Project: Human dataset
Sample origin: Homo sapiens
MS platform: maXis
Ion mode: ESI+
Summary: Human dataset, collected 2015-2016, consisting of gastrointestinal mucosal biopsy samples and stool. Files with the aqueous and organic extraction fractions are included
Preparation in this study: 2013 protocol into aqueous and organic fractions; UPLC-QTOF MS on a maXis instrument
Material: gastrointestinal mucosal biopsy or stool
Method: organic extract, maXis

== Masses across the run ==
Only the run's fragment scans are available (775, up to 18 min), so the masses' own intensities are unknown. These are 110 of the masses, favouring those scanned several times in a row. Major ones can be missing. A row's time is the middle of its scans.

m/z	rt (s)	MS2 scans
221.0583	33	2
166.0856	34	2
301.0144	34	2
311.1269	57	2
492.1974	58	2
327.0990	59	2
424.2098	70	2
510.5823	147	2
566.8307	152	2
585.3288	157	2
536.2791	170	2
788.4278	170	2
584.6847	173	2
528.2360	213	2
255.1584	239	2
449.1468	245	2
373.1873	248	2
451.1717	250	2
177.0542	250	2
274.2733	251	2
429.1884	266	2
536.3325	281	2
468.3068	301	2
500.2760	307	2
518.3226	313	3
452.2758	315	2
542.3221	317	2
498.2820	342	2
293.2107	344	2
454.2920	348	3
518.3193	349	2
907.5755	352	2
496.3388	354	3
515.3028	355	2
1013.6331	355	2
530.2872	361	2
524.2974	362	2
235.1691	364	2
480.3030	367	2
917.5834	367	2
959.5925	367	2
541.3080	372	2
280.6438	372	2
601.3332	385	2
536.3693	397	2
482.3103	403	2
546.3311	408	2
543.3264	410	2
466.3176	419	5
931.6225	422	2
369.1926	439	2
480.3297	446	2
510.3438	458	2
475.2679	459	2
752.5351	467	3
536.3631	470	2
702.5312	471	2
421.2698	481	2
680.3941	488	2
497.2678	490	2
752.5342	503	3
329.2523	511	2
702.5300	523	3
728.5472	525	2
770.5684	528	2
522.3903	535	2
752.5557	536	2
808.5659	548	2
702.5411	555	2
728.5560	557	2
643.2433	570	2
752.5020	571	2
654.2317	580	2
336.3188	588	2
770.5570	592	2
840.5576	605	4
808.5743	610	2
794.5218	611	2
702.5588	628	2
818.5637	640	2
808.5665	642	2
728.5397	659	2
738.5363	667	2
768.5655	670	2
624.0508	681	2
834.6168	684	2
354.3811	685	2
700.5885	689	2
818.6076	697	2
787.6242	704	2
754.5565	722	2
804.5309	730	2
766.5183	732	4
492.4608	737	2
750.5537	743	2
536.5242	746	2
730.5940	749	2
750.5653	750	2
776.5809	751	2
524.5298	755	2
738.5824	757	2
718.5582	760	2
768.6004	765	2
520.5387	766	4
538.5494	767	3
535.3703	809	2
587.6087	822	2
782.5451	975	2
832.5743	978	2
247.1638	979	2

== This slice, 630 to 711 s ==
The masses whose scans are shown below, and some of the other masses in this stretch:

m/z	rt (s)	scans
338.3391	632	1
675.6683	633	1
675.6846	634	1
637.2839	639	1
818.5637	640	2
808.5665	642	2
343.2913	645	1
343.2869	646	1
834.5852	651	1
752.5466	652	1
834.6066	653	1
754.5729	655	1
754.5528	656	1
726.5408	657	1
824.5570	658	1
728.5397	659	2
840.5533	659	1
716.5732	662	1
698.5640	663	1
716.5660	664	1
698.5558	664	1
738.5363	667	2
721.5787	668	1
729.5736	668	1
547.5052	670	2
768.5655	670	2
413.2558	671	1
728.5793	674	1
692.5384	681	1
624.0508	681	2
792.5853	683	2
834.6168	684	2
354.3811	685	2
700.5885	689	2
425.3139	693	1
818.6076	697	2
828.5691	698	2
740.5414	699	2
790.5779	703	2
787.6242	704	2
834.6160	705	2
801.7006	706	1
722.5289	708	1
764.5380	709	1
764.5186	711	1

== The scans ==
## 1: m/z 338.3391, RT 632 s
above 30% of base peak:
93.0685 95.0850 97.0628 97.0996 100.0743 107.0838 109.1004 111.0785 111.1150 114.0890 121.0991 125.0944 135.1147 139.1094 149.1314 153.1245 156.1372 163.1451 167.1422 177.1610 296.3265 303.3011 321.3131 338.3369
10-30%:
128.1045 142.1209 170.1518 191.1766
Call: Precursor loses NH3 to 321.3131, H2O + NH3 to 303.3011. Small ions: 97.0996 C7H13+.

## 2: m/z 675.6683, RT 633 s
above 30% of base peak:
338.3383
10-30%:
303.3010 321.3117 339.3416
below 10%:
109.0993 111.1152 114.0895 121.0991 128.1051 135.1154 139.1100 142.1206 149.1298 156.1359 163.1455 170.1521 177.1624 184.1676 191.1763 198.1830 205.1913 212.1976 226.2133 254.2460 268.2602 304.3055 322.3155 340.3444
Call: Probably FA 22:1 amide, C22H43NO, as [2M+H]+. This ion alone may not settle the call. Confidence 0.80.
Annotated peaks: 135.1154 = C10H15+ | 303.3010 = C17H39N2O2+ | 338.3383 = C22H44NO+

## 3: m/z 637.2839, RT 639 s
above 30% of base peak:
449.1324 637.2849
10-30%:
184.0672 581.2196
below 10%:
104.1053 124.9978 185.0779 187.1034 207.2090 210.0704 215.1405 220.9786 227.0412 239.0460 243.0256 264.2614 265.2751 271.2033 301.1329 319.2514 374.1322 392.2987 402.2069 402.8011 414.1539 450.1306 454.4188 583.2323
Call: Precursor loses C4H8 to 581.2196.

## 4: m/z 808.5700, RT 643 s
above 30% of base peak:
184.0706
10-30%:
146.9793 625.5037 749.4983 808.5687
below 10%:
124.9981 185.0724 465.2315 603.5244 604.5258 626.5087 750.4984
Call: Ion formula probably C42H83NO11P+. The call may need more than this one scan.

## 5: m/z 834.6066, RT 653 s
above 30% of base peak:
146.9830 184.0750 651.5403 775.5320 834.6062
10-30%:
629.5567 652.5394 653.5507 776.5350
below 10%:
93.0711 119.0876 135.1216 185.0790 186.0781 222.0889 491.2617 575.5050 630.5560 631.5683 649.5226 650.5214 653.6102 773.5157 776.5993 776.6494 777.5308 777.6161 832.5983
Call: Tentatively the lipid PC 40:6 (C48H84NO8P, [M+H]+). This scan alone may not settle the call. Confidence 0.63.
Annotated peaks: 146.9830 = C4H4O4P+ | 631.5683 = C41H75O4+ | 649.5226 = C43H69O4+ | 775.5320 = C45H76O8P+ (loss of C3H9N) | 834.6062 = C48H85NO8P+ precursor

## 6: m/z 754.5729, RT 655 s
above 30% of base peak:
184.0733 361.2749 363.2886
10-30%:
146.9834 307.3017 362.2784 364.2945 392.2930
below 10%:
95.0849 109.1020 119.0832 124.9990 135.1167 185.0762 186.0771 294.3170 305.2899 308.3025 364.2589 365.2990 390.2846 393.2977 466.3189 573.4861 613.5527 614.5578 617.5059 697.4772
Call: Ion formula probably C43H81NO7P+. Confidence 0.72.
Annotated peaks: 95.0849 = C7H11+ | 109.1020 = C8H13+ | 124.9990 = C2H6O4P+ | 135.1167 = C10H15+ | 146.9834 = C4H4O4P+ | 294.3170 = C20H40N+ | 361.2749 = C23H37O3+ | 363.2886 = C23H39O3+ | 364.2589 = C18H39NO4P+ | 573.4861 = C37H65O4+ (loss of C6H16NO3P) | 613.5527 = C41H73O3+ (loss of C2H8NO4P) | 614.5578 = C37H77NO3P+ (loss of C6H4O4) | 617.5059 = C39H70O3P+ (loss of C4H11NO4)

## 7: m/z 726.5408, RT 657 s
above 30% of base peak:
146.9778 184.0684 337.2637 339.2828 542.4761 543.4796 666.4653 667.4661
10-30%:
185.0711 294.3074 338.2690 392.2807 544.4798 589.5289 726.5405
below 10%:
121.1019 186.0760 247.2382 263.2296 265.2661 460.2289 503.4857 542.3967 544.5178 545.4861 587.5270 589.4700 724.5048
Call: Ion formula probably C39H78NNaO7P+. This ion alone may not settle the call.

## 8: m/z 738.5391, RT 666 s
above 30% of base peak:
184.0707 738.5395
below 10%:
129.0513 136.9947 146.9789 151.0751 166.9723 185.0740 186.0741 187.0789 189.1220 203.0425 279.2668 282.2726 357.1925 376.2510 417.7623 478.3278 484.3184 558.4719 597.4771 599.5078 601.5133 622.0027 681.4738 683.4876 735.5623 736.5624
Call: Ion formula probably C42H77NO7P+. This scan alone may not settle the call.

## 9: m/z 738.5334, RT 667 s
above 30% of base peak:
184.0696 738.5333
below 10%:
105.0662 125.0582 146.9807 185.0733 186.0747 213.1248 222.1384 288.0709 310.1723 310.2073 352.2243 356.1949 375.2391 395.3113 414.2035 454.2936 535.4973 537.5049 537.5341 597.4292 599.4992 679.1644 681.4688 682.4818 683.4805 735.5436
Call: Candidate ion formulas, none certain: C40H78NNaO7P+, score 0.08.

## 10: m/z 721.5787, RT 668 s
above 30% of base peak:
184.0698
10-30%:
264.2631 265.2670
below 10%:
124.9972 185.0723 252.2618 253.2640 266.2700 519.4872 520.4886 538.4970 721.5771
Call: Ion formula probably C39H82N2O7P+.

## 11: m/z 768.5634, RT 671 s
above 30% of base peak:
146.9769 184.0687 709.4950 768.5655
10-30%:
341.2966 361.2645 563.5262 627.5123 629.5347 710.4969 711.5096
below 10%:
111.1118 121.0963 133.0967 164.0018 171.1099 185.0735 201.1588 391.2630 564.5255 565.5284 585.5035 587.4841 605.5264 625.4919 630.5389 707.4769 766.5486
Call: Precursor loses C3H9N to 709.4950. Small ions: 121.0963 C4H13N2O2+.

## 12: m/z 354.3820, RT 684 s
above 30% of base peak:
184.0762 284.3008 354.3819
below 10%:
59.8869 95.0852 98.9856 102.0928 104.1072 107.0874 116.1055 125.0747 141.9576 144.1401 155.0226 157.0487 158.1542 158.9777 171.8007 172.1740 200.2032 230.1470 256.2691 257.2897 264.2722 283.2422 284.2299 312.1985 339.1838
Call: Small ions: 104.1072 C5H14NO+, 95.0852 C7H11+.

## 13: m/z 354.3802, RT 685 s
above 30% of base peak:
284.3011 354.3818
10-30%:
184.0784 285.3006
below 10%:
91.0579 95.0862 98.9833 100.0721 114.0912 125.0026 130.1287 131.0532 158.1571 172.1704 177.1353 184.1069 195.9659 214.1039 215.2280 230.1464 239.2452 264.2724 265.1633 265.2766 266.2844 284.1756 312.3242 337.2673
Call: Small ions: 95.0862 C7H11+.

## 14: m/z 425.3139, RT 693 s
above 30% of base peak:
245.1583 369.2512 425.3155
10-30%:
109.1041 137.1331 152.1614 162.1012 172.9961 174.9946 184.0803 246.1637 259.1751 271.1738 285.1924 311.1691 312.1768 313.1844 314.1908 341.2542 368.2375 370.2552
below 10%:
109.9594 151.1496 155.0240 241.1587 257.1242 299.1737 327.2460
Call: Precursor loses C4H8 to 369.2512. Small ions: 137.1331 C10H17+.

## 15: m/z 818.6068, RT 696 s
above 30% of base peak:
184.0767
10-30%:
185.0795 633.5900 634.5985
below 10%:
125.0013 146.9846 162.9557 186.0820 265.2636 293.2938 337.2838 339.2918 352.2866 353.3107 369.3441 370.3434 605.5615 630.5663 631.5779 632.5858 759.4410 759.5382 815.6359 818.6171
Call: Ion formula probably C48H85NO7P+. This scan alone may not settle the call. Confidence 0.84.
Annotated peaks: 337.2838 = C18H42O3P+ | 352.2866 = C21H38NO3+

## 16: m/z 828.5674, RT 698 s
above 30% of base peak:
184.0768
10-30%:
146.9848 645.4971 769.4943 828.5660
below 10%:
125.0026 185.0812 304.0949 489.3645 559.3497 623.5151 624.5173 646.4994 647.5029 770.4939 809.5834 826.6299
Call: Ion formula probably C43H84NNaO10P+. This ion alone may not settle the call. Confidence 0.65.
Annotated peaks: 146.9848 = C4H4O4P+ | 646.4994 = C37H69NNaO6+ (loss of C6H15O4P) | 769.4943 = C40H75NaO10P+ (loss of C3H9N) | 770.4939 = C39H74NNaO10P+ (loss of C4H10) | 828.5660 = C43H84NNaO10P+ precursor

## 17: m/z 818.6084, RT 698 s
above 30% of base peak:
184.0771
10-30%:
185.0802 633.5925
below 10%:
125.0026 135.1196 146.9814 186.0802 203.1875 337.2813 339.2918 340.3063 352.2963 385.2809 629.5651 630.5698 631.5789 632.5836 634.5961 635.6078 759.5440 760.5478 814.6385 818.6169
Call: Ion formula probably C48H85NO7P+. This scan alone may not settle the call.

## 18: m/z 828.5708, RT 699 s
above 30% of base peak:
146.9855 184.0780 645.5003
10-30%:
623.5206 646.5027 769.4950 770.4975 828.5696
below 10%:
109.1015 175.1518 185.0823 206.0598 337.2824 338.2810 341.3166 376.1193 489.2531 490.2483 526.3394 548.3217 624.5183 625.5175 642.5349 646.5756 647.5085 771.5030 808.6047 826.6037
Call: Ion formula probably C43H84NNaO10P+. This ion alone may not settle the call. Confidence 0.70.
Annotated peaks: 769.4950 = C40H75NaO10P+ (loss of C3H9N) | 770.4975 = C39H74NNaO10P+ (loss of C4H10) | 828.5696 = C43H84NNaO10P+ precursor

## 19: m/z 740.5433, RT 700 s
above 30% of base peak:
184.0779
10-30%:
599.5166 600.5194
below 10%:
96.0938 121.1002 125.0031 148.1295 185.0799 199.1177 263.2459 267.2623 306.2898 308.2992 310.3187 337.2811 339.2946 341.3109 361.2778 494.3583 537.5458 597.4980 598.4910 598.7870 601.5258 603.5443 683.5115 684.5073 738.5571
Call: Ion formula probably C40H79KNO8+. This ion alone may not settle the call. Much of the strong signal is not assigned to this ion.

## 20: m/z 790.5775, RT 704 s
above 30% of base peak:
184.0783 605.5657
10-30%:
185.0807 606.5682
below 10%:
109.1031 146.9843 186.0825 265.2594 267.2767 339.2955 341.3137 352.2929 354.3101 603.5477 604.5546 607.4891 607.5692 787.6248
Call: Ion formula probably C46H81NO7P+. This scan alone may not settle the call. Much of the strong signal is not assigned to this ion.

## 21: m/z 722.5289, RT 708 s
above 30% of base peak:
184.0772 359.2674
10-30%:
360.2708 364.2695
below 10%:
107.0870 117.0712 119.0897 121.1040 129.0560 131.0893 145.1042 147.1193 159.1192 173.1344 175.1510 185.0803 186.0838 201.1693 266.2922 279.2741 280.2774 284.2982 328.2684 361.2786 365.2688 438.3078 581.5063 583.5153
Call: Ion formula probably C38H77NO9P+. This scan alone may not settle the call.

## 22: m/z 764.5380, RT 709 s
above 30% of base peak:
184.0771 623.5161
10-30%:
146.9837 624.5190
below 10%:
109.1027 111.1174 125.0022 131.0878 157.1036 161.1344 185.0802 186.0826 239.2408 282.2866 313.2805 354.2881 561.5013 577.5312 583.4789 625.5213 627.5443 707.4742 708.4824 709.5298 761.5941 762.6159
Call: Ion formula probably C40H79NO10P+. This scan alone may not settle the call. Confidence 0.69.
Annotated peaks: 146.9837 = C4H4O4P+ | 577.5312 = C34H74O4P+ (loss of C6H5NO6) | 623.5161 = C38H72O4P+ (loss of C2H7NO6)

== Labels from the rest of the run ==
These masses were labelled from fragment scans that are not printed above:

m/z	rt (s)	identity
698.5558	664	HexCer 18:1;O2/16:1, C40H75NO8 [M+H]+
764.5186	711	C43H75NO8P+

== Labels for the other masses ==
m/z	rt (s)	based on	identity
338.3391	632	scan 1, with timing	probably [M+H]+ of the molecule that gives 675.6683 (likely FA 22:1 amide), usually a lab contaminant
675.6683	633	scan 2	likely FA 22:1 amide, C22H43NO [2M+H]+, usually a lab contaminant
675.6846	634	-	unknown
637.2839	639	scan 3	unknown
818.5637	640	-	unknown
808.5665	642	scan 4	tentatively C42H83NO11P+
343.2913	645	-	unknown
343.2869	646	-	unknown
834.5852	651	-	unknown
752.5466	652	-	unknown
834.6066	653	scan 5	tentatively PC 40:6, C48H84NO8P [M+H]+
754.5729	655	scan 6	tentatively C43H81NO7P+
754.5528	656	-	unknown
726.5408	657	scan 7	tentatively C39H78NNaO7P+
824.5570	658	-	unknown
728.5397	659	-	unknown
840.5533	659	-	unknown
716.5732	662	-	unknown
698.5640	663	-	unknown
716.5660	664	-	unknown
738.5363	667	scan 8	tentatively C42H77NO7P+
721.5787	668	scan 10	tentatively C39H82N2O7P+
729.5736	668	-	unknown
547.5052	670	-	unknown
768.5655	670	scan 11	unknown
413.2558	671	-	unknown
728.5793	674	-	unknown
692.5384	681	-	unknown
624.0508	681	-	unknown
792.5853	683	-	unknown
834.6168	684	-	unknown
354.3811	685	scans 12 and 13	unknown
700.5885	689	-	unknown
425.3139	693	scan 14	unknown
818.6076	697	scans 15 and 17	tentatively C48H85NO7P+
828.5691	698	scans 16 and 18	tentatively C43H84NNaO10P+
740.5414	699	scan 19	tentatively C40H79KNO8+ (the spectrum may be mixed)
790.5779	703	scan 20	tentatively C46H81NO7P+ (the spectrum may be mixed)
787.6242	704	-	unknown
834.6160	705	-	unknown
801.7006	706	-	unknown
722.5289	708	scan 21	tentatively C38H77NO9P+
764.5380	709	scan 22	tentatively C40H79NO10P+

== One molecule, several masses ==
- At 633 s, 2 masses probably come from one molecule, likely FA 22:1 amide (C22H43NO), usually a lab contaminant: 675.6683 [2M+H]+ and 338.3391 [M+H]+.